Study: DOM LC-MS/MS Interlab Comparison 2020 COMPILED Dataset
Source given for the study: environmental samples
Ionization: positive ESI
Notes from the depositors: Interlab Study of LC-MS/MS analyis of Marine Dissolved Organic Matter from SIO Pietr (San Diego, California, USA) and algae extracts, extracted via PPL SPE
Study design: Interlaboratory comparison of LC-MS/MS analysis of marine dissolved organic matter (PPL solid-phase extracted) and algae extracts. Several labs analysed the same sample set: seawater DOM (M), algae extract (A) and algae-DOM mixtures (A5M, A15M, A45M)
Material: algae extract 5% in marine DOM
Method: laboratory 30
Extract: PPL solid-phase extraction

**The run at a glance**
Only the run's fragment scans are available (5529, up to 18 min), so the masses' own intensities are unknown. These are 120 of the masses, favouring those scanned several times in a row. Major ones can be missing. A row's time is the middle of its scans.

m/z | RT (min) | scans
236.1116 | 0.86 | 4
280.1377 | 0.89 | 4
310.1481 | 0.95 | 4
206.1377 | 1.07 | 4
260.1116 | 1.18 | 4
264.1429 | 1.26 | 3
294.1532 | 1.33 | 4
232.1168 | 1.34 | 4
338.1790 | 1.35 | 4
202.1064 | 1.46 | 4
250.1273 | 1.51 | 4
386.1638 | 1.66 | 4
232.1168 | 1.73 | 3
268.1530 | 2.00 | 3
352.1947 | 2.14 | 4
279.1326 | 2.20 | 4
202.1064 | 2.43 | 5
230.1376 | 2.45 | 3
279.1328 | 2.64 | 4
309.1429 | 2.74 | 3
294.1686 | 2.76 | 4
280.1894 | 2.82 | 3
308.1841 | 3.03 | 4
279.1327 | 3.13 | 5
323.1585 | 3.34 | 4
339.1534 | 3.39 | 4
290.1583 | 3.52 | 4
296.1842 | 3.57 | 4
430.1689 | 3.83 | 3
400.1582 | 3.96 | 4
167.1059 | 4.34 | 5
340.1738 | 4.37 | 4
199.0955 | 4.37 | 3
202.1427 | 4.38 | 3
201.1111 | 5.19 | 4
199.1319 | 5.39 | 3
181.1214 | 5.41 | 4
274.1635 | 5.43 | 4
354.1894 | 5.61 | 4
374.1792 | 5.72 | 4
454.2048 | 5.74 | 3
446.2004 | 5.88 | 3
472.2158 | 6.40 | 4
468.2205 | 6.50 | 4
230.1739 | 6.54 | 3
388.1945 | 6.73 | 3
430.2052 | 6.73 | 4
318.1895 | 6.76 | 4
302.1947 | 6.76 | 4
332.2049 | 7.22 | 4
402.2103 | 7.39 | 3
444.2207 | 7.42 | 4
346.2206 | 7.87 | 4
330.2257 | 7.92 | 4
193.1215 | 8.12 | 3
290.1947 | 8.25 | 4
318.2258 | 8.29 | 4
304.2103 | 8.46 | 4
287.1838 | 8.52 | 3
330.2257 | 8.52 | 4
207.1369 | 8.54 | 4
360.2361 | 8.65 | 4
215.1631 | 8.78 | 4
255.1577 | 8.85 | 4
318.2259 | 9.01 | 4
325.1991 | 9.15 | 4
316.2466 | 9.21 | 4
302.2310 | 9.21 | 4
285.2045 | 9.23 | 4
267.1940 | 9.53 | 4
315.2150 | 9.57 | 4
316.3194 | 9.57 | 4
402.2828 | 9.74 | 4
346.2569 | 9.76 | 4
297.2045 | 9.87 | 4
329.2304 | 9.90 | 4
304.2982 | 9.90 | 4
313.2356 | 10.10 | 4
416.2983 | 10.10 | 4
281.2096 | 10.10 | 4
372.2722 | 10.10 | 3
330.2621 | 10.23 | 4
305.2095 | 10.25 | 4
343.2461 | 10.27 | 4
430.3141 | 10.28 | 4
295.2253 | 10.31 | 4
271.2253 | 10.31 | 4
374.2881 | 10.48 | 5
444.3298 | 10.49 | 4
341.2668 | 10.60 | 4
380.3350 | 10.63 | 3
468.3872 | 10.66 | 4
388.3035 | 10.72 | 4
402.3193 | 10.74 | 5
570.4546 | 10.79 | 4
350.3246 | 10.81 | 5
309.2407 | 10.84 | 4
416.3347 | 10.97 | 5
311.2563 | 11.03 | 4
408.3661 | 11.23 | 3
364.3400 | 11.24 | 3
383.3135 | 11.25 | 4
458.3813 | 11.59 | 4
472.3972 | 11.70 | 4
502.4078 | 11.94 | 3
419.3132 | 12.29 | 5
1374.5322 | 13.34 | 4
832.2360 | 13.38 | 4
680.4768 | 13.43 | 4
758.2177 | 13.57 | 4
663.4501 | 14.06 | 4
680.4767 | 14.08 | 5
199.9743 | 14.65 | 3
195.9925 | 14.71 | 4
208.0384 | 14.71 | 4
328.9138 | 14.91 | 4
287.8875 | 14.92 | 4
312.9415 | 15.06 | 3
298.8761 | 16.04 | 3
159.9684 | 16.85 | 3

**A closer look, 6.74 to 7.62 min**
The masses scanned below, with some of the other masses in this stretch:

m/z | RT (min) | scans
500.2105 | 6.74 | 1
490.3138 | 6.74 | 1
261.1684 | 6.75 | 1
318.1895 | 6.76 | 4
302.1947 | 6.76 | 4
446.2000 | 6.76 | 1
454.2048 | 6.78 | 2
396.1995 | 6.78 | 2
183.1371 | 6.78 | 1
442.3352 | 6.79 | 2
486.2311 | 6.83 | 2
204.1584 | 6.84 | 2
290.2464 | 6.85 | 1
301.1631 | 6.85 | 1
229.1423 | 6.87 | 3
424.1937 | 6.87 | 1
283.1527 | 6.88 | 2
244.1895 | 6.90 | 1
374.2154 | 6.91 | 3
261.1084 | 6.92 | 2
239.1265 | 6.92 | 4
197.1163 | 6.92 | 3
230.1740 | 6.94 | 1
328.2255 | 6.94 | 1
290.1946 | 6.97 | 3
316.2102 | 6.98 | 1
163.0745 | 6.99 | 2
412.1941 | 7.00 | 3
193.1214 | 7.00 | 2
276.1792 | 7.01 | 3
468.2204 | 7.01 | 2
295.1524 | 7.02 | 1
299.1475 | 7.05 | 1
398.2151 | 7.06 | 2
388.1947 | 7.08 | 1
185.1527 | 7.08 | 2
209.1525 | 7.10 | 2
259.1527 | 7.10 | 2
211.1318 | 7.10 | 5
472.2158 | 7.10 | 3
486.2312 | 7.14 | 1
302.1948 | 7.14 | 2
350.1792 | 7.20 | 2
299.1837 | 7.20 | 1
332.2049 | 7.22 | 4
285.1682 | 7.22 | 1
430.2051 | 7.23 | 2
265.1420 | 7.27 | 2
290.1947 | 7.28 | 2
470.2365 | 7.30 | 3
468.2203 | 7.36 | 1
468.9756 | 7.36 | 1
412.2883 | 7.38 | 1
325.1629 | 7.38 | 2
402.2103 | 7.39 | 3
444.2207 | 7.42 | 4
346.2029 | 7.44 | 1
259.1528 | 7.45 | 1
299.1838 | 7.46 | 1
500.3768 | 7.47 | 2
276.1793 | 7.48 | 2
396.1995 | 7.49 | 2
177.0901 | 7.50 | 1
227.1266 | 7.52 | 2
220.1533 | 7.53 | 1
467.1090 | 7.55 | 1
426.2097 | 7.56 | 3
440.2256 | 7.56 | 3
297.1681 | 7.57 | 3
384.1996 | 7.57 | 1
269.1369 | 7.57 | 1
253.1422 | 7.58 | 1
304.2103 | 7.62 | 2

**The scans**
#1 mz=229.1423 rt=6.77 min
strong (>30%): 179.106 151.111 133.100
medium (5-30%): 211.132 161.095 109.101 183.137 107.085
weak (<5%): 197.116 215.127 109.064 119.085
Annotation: Ion formula C12H21O4+; adduct and structure open.
Peak formulas, by exact mass:
- 107.085 C8H11+
- 109.064 C7H9O+
- 109.101 C8H13+
- 119.085 C9H11+
- 133.100 C10H13+
- 151.111 C10H15O+
- 161.095 C11H13O+
- 179.106 C11H15O2+
- 183.137 C11H19O2+
- 197.116 C11H17O3+
- 211.132 C12H19O3+
- 215.127 C11H19O4+

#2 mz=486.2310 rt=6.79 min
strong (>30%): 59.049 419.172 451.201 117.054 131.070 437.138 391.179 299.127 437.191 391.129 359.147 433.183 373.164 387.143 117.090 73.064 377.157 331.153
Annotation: C23H36NO10+; most likely C23H32O10 as [M+NH4]+. No structure assigned.
Peak formulas, by exact mass:
- 59.049 C3H7O+
- 73.064 C4H9O+
- 117.054 C5H9O3+
- 117.090 C6H13O2+
- 131.070 C6H11O3+
- 359.147 C20H23O6+
- 377.157 C20H25O7+
- 433.183 C23H29O8+

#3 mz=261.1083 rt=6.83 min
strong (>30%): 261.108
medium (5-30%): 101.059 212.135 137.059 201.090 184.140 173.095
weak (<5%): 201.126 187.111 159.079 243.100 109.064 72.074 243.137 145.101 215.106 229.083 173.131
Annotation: C13H18NaO4+; most likely C13H18O4 as [M+Na]+. No structure assigned.
Peak formulas, by exact mass:
- 101.059 C5H9O2+
- 109.064 C7H9O+
- 137.059 C8H9O2+
- 145.101 C11H13+
- 159.079 C11H11O+
- 173.095 C12H13O+
- 187.111 C13H15O+
- 201.090 C13H13O2+
- 229.083 C12H14NaO3+
- 261.108 C13H18NaO4+ precursor

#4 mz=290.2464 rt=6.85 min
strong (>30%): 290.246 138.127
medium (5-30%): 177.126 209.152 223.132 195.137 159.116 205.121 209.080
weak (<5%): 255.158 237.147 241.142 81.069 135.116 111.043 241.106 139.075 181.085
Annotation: Ion formula C19H32NO+; adduct and structure open.
Peak formulas, by exact mass:
- 81.069 C6H9+
- 135.116 C10H15+
- 138.127 C9H16N+
- 159.116 C12H15+
- 177.126 C12H17O+
- 290.246 C19H32NO+ precursor

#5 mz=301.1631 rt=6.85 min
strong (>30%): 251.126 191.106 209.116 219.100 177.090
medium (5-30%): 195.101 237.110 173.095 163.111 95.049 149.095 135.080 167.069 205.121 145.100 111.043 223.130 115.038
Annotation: C15H25O6+; most likely C15H24O6 as [M+H]+. No structure assigned.
Peak formulas, by exact mass:
- 95.049 C6H7O+
- 111.043 C6H7O2+
- 115.038 C5H7O3+
- 135.080 C9H11O+
- 145.100 C11H13+
- 149.095 C10H13O+
- 163.111 C11H15O+
- 167.069 C9H11O3+
- 173.095 C12H13O+
- 191.106 C12H15O2+
- 195.101 C11H15O3+
- 205.121 C13H17O2+
- 209.116 C12H17O3+
- 219.100 C13H15O3+
- 237.110 C13H17O4+
- 251.126 C14H19O4+

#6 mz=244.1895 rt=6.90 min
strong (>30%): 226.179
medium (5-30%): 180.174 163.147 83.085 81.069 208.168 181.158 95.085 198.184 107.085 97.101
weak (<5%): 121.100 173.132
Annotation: C13H26NO3+; most likely C13H25NO3 as [M+H]+. No structure assigned. Likely class: Fatty Acyls.
Ranked candidates for C13H25NO3 [M+H]+:
- 13-amino-13-oxotridecanoic acid, NC(=O)CCCCCCCCCCCC(=O)O (in silico) (21%)
- not listed (79%)
Peak formulas, by exact mass:
- 81.069 C6H9+
- 83.085 C6H11+
- 95.085 C7H11+
- 97.101 C7H13+
- 107.085 C8H11+
- 121.100 C9H13+
- 163.147 C12H19+
- 173.132 C13H17+
- 180.174 C12H22N+
- 181.158 C12H21O+
- 198.184 C12H24NO+
- 208.168 C13H22NO+
- 226.179 C13H24NO2+

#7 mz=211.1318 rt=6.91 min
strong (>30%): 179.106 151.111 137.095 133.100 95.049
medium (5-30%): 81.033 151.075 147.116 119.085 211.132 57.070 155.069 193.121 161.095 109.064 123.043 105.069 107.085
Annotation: Ion formula C12H19O3+; adduct and structure open.
Peak formulas, by exact mass:
- 57.070 C4H9+
- 81.033 C5H5O+
- 95.049 C6H7O+
- 105.069 C8H9+
- 107.085 C8H11+
- 109.064 C7H9O+
- 119.085 C9H11+
- 123.043 C7H7O2+
- 133.100 C10H13+
- 137.095 C9H13O+
- 147.116 C11H15+
- 151.075 C9H11O2+
- 151.111 C10H15O+
- 155.069 C8H11O3+
- 161.095 C11H13O+
- 179.106 C11H15O2+
- 193.121 C12H17O2+
- 211.132 C12H19O3+ precursor

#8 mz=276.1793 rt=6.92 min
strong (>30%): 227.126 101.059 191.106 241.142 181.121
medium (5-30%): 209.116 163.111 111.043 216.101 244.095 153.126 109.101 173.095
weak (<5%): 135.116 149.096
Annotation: C13H26NO5+; most likely C13H22O5 as [M+NH4]+. No structure assigned.
Peak formulas, by exact mass:
- 101.059 C5H9O2+
- 109.101 C8H13+
- 111.043 C6H7O2+
- 135.116 C10H15+
- 149.096 C10H13O+
- 153.126 C10H17O+
- 163.111 C11H15O+
- 173.095 C12H13O+
- 181.121 C11H17O2+
- 191.106 C12H15O2+
- 209.116 C12H17O3+
- 227.126 C12H19O4+
- 241.142 C13H21O4+

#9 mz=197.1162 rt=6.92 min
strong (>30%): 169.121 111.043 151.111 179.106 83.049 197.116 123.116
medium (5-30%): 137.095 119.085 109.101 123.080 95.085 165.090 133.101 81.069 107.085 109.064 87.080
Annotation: Ion formula C11H17O3+; adduct and structure open.
Peak formulas, by exact mass:
- 81.069 C6H9+
- 83.049 C5H7O+
- 87.080 C5H11O+
- 95.085 C7H11+
- 107.085 C8H11+
- 109.064 C7H9O+
- 109.101 C8H13+
- 111.043 C6H7O2+
- 119.085 C9H11+
- 123.080 C8H11O+
- 123.116 C9H15+
- 133.101 C10H13+
- 137.095 C9H13O+
- 151.111 C10H15O+
- 165.090 C10H13O2+
- 169.121 C10H17O2+
- 179.106 C11H15O2+
- 197.116 C11H17O3+ precursor

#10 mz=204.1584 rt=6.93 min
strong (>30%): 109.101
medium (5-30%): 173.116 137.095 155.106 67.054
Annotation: Ion formula C10H22NO3+; adduct and structure open.
Peak formulas, by exact mass:
- 67.054 C5H7+
- 109.101 C8H13+
- 137.095 C9H13O+
- 155.106 C9H15O2+
- 173.116 C9H17O3+

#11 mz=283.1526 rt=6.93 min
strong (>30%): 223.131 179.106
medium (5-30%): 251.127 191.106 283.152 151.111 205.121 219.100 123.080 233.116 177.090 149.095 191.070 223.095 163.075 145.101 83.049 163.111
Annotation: Ion formula C15H23O5+; adduct and structure open.
Peak formulas, by exact mass:
- 83.049 C5H7O+
- 123.080 C8H11O+
- 145.101 C11H13+
- 149.095 C10H13O+
- 151.111 C10H15O+
- 163.075 C10H11O2+
- 163.111 C11H15O+
- 177.090 C11H13O2+
- 179.106 C11H15O2+
- 191.106 C12H15O2+
- 205.121 C13H17O2+
- 219.100 C13H15O3+
- 223.095 C12H15O4+
- 223.131 C13H19O3+
- 233.116 C14H17O3+
- 251.127 C14H19O4+
- 283.152 C15H23O5+ precursor

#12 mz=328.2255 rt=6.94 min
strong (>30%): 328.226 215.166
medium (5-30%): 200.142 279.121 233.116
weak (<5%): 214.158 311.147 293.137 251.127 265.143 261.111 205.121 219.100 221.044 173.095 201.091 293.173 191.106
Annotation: Ion formula C21H30NO2+; adduct and structure open.
Peak formulas, by exact mass:
- 173.095 C12H13O+
- 191.106 C12H15O2+
- 200.142 C14H18N+
- 201.091 C13H13O2+
- 205.121 C13H17O2+
- 214.158 C15H20N+
- 215.166 C15H21N+•
- 328.226 C21H30NO2+ precursor

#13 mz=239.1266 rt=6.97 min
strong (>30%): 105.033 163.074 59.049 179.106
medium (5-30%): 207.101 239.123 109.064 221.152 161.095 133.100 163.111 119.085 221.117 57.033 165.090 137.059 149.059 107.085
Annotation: C13H19O4+; most likely C13H18O4 as [M+H]+. No structure assigned. Likely class: Benzene and substituted derivatives.
Ranked candidates for C13H18O4 [M+H]+:
- 1-(2-hydroxypropoxy)propan-2-yl benzoate, CC(O)COCC(C)OC(=O)c1ccccc1 (10%)
- not listed (90%)
Peak formulas, by exact mass:
- 57.033 C3H5O+
- 59.049 C3H7O+
- 105.033 C7H5O+
- 107.085 C8H11+
- 109.064 C7H9O+
- 119.085 C9H11+
- 133.100 C10H13+
- 137.059 C8H9O2+
- 149.059 C9H9O2+
- 161.095 C11H13O+
- 163.074 C10H11O2+
- 163.111 C11H15O+
- 165.090 C10H13O2+
- 179.106 C11H15O2+
- 207.101 C12H15O3+
- 221.117 C13H17O3+

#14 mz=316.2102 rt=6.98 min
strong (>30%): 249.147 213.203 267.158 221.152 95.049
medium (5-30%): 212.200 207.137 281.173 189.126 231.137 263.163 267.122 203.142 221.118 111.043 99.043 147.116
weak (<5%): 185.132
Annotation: C16H30NO5+; most likely C16H26O5 as [M+NH4]+. No structure assigned.
Peak formulas, by exact mass:
- 95.049 C6H7O+
- 99.043 C5H7O2+
- 111.043 C6H7O2+
- 147.116 C11H15+
- 185.132 C14H17+
- 189.126 C13H17O+
- 203.142 C14H19O+
- 207.137 C13H19O2+
- 212.200 C13H26NO+
- 221.152 C14H21O2+
- 231.137 C15H19O2+
- 249.147 C15H21O3+
- 263.163 C16H23O3+
- 267.158 C15H23O4+
- 281.173 C16H25O4+

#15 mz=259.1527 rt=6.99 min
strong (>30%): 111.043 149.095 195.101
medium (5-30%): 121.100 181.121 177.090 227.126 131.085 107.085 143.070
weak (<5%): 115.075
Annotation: C13H23O5+; most likely C13H22O5 as [M+H]+. No structure assigned. Likely class: Fatty Acyls.
Ranked candidates for C13H22O5 [M+H]+:
- dimethyl 6-oxoundecanedioate, COC(=O)CCCCC(=O)CCCCC(=O)OC (13%)
- not listed (87%)
Peak formulas, by exact mass:
- 107.085 C8H11+
- 111.043 C6H7O2+
- 115.075 C6H11O2+
- 121.100 C9H13+
- 131.085 C10H11+
- 143.070 C7H11O3+
- 149.095 C10H13O+
- 177.090 C11H13O2+
- 181.121 C11H17O2+
- 195.101 C11H15O3+
- 227.126 C12H19O4+

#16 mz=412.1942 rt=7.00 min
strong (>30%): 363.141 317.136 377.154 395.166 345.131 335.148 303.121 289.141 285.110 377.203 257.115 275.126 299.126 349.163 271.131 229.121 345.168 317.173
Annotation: C20H30NO8+; most likely C20H26O8 as [M+NH4]+. No structure assigned.
Peak formulas, by exact mass:
- 229.121 C15H17O2+
- 271.131 C17H19O3+
- 275.126 C16H19O4+
- 285.110 C17H17O4+
- 289.141 C17H21O4+
- 299.126 C18H19O4+
- 303.121 C17H19O5+
- 317.136 C18H21O5+
- 317.173 C19H25O4+
- 335.148 C18H23O6+
- 345.131 C19H21O6+
- 349.163 C19H25O6+
- 363.141 C19H23O7+

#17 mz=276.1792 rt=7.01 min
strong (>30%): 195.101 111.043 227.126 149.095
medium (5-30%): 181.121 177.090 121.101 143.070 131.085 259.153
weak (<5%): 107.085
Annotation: Ion formula C13H26NO5+; adduct and structure open. Likely class: Fatty Acyls.
Peak formulas, by exact mass:
- 107.085 C8H11+
- 111.043 C6H7O2+
- 121.101 C9H13+
- 131.085 C10H11+
- 143.070 C7H11O3+
- 149.095 C10H13O+
- 177.090 C11H13O2+
- 181.121 C11H17O2+
- 195.101 C11H15O3+
- 227.126 C12H19O4+
- 259.153 C13H23O5+

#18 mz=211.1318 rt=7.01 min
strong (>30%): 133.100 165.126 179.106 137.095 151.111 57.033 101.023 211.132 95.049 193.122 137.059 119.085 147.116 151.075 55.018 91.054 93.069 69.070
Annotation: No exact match. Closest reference: Methyl jasmonate, CCC=CCC1C(=O)CCC1CC(=O)OC ([M+H]+ 225.1485), shifted by -14.0157 (-CH2). Formula C12H18O3, [M+H]+. The scaffold is a hypothesis.
Peak formulas, by exact mass:
- 57.033 C3H5O+
- 69.070 C5H9+
- 91.054 C7H7+
- 93.069 C7H9+
- 95.049 C6H7O+
- 119.085 C9H11+
- 133.100 C10H13+
- 137.059 C8H9O2+
- 137.095 C9H13O+
- 147.116 C11H15+
- 151.075 C9H11O2+
- 151.111 C10H15O+
- 165.126 C11H17O+
- 179.106 C11H15O2+
- 193.122 C12H17O2+
- 211.132 C12H19O3+ precursor

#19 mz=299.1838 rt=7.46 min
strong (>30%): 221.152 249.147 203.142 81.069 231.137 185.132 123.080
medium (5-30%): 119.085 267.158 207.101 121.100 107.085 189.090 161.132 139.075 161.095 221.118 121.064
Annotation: C16H27O5+; most likely C16H26O5 as [M+H]+. No structure assigned.
Peak formulas, by exact mass:
- 81.069 C6H9+
- 107.085 C8H11+
- 119.085 C9H11+
- 121.064 C8H9O+
- 121.100 C9H13+
- 123.080 C8H11O+
- 139.075 C8H11O2+
- 161.095 C11H13O+
- 161.132 C12H17+
- 185.132 C14H17+
- 203.142 C14H19O+
- 221.152 C14H21O2+
- 231.137 C15H19O2+
- 249.147 C15H21O3+
- 267.158 C15H23O4+

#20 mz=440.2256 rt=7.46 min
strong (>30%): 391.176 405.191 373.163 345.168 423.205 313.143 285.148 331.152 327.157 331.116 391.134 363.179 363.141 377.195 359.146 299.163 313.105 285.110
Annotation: Ion formula C22H34NO8+; adduct and structure open.
Peak formulas, by exact mass:
- 299.163 C19H23O3+
- 313.143 C19H21O4+
- 327.157 C20H23O4+
- 331.152 C19H23O5+
- 345.168 C20H25O5+
- 363.179 C20H27O6+
- 373.163 C21H25O6+

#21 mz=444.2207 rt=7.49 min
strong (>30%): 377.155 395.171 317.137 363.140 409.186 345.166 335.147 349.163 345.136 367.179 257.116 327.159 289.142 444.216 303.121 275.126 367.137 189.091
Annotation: Probably not a sample metabolite as such: calcium adduct ion, CaC16H37N4O6Na+.

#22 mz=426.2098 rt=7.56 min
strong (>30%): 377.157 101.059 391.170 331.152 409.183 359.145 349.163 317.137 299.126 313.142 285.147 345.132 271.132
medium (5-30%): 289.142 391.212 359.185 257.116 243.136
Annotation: C21H32NO8+; most likely C21H28O8 as [M+NH4]+. No structure assigned.
Peak formulas, by exact mass:
- 101.059 C5H9O2+
- 285.147 C18H21O3+
- 289.142 C17H21O4+
- 299.126 C18H19O4+
- 313.142 C19H21O4+
- 317.137 C18H21O5+
- 331.152 C19H23O5+
- 345.132 C19H21O6+
- 349.163 C19H25O6+
- 377.157 C20H25O7+
- 409.183 C21H29O8+

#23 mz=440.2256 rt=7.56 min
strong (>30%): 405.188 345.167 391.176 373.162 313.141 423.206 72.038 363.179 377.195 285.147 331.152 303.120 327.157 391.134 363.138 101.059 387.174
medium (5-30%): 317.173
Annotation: C22H34NO8+; most likely C22H30O8 as [M+NH4]+. No structure assigned.
Peak formulas, by exact mass:
- 101.059 C5H9O2+
- 313.141 C19H21O4+
- 317.173 C19H25O4+
- 327.157 C20H23O4+
- 331.152 C19H23O5+
- 345.167 C20H25O5+
- 363.179 C20H27O6+
- 373.162 C21H25O6+
- 405.188 C22H29O7+

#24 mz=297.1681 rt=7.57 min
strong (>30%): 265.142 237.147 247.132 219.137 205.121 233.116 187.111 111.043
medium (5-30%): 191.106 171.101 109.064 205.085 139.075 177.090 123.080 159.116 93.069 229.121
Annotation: C16H25O5+; most likely C16H24O5 as [M+H]+. No structure assigned.
Peak formulas, by exact mass:
- 93.069 C7H9+
- 109.064 C7H9O+
- 111.043 C6H7O2+
- 123.080 C8H11O+
- 139.075 C8H11O2+
- 159.116 C12H15+
- 171.101 C9H15O3+
- 177.090 C11H13O2+
- 187.111 C13H15O+
- 191.106 C12H15O2+
- 205.121 C13H17O2+
- 219.137 C14H19O2+
- 229.121 C15H17O2+
- 233.116 C14H17O3+
- 237.147 C14H21O3+
- 247.132 C15H19O3+
- 265.142 C15H21O4+

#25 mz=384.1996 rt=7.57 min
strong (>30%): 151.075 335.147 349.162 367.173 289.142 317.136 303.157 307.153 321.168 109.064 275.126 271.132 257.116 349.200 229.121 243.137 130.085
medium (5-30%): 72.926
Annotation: Ion formula C19H30NO7+; adduct and structure open.
Peak formulas, by exact mass:
- 109.064 C7H9O+
- 151.075 C9H11O2+
- 243.137 C16H19O2+
- 257.116 C16H17O3+
- 271.132 C17H19O3+
- 275.126 C16H19O4+
- 289.142 C17H21O4+
- 303.157 C18H23O4+
- 307.153 C17H23O5+
- 317.136 C18H21O5+
- 321.168 C18H25O5+
- 335.147 C18H23O6+
- 349.162 C19H25O6+
- 367.173 C19H27O7+

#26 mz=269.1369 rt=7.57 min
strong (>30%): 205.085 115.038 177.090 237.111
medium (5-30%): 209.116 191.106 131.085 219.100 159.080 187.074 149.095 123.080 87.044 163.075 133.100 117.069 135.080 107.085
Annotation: Ion formula C14H21O5+; adduct and structure open.
Peak formulas, by exact mass:
- 87.044 C4H7O2+
- 107.085 C8H11+
- 115.038 C5H7O3+
- 117.069 C9H9+
- 123.080 C8H11O+
- 131.085 C10H11+
- 133.100 C10H13+
- 135.080 C9H11O+
- 149.095 C10H13O+
- 159.080 C11H11O+
- 163.075 C10H11O2+
- 177.090 C11H13O2+
- 187.074 C12H11O2+
- 191.106 C12H15O2+
- 205.085 C12H13O3+
- 209.116 C12H17O3+
- 219.100 C13H15O3+
- 237.111 C13H17O4+

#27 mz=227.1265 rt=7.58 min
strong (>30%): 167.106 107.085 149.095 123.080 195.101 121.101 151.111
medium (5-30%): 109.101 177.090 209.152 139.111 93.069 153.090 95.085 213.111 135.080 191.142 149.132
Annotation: Ion formula C12H19O4+; adduct and structure open.
Peak formulas, by exact mass:
- 93.069 C7H9+
- 95.085 C7H11+
- 107.085 C8H11+
- 109.101 C8H13+
- 121.101 C9H13+
- 123.080 C8H11O+
- 135.080 C9H11O+
- 139.111 C9H15O+
- 149.095 C10H13O+
- 149.132 C11H17+
- 151.111 C10H15O+
- 153.090 C9H13O2+
- 167.106 C10H15O2+
- 177.090 C11H13O2+
- 195.101 C11H15O3+
- 213.111 C11H17O4+

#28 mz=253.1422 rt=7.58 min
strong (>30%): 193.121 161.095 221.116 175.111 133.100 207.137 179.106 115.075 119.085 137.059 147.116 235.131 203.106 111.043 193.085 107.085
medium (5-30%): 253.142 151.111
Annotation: Ion formula C14H21O4+; adduct and structure open.
Peak formulas, by exact mass:
- 107.085 C8H11+
- 111.043 C6H7O2+
- 115.075 C6H11O2+
- 119.085 C9H11+
- 133.100 C10H13+
- 137.059 C8H9O2+
- 147.116 C11H15+
- 151.111 C10H15O+
- 161.095 C11H13O+
- 175.111 C12H15O+
- 179.106 C11H15O2+
- 193.085 C11H13O3+
- 193.121 C12H17O2+
- 203.106 C13H15O2+
- 207.137 C13H19O2+
- 221.116 C13H17O3+
- 235.131 C14H19O3+
- 253.142 C14H21O4+ precursor

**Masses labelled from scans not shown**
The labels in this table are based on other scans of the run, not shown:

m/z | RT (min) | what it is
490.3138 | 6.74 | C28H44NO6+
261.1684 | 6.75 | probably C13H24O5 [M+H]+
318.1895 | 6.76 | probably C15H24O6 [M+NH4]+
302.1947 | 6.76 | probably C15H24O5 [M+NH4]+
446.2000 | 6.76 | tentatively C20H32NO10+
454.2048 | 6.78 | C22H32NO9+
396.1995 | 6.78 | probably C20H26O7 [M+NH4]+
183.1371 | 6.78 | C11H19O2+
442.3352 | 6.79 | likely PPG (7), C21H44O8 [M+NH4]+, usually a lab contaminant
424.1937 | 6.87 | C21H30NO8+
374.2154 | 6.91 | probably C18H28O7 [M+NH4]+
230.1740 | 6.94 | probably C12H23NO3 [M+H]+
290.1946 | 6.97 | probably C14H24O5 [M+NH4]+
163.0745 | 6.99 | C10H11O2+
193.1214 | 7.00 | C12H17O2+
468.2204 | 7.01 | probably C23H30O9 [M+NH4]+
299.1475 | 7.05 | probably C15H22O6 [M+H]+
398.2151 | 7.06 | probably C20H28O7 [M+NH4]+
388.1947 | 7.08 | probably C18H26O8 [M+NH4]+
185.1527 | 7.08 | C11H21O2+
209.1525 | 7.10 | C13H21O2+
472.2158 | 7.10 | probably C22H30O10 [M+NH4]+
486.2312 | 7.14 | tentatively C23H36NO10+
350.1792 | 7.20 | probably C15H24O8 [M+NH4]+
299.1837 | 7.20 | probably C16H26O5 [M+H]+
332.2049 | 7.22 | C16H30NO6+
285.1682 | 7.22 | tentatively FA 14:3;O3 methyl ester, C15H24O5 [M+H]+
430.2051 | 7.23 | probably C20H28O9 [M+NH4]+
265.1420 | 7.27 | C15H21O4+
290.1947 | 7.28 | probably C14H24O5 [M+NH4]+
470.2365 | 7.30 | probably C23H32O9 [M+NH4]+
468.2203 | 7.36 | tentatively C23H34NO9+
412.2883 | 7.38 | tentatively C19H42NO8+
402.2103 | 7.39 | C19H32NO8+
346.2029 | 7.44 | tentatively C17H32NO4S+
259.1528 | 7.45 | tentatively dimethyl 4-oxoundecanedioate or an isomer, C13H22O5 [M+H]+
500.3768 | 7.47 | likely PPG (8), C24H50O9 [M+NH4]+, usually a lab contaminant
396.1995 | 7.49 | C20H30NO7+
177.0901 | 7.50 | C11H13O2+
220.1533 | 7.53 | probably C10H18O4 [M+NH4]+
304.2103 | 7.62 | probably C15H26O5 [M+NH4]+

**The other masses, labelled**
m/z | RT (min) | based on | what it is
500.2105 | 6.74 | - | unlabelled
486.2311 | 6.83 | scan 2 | probably C23H32O10 [M+NH4]+
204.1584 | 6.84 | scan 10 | C10H22NO3+
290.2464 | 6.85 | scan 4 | C19H32NO+
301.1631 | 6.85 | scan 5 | probably C15H24O6 [M+H]+
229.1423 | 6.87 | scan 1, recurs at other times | C12H21O4+ (perhaps background, or a peak's tail)
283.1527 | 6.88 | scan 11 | C15H23O5+
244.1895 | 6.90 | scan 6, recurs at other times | probably C13H25NO3 [M+H]+ (perhaps background, or a peak's tail)
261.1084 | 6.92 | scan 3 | probably C13H18O4 [M+Na]+
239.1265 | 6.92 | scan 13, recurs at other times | probably C13H18O4 [M+H]+ (perhaps background, or a peak's tail)
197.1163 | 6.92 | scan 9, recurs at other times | C11H17O3+ (perhaps background, or a peak's tail)
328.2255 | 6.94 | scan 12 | C21H30NO2+
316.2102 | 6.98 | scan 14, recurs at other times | probably C16H26O5 [M+NH4]+ (perhaps background, or a peak's tail)
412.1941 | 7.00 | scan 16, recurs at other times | probably C20H26O8 [M+NH4]+ (perhaps background, or a peak's tail)
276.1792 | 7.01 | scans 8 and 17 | probably C13H22O5 [M+NH4]+
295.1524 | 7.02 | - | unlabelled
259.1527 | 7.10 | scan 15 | probably C13H22O5 [M+H]+
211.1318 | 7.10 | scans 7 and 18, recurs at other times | probably C12H18O3 [M+H]+ (perhaps background, or a peak's tail)
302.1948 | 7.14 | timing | probably [M+NH4]+ of the molecule that gives 285.1682 (tentatively FA 14:3;O3 methyl ester)
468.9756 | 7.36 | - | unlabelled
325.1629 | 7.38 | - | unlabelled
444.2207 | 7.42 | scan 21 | probably a calcium adduct ion
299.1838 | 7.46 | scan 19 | probably C16H26O5 [M+H]+
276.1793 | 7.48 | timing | probably [M+NH4]+ of the molecule that gives 259.1528 (tentatively dimethyl 4-oxoundecanedioate or an isomer)
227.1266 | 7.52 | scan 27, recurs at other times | C12H19O4+ (perhaps background, or a peak's tail)
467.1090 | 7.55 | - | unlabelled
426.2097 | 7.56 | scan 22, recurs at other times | probably C21H28O8 [M+NH4]+ (perhaps background, or a peak's tail)
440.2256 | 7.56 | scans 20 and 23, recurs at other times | probably C22H30O8 [M+NH4]+ (perhaps background, or a peak's tail)
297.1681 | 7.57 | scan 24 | probably C16H24O5 [M+H]+
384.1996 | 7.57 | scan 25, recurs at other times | C19H30NO7+ (perhaps background, or a peak's tail)
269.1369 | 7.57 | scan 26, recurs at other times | C14H21O5+ (perhaps background, or a peak's tail)
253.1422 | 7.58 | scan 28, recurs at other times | C14H21O4+ (perhaps background, or a peak's tail)

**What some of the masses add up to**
- At 7.22 min, 2 masses probably come from one molecule, tentatively FA 14:3;O3 methyl ester (C15H24O5): 285.1682 [M+H]+ and 302.1948 [M+NH4]+.
- At 7.45 min, 2 masses probably come from one molecule, tentatively dimethyl 4-oxoundecanedioate or an isomer (C13H22O5): 259.1528 [M+H]+ and 276.1793 [M+NH4]+.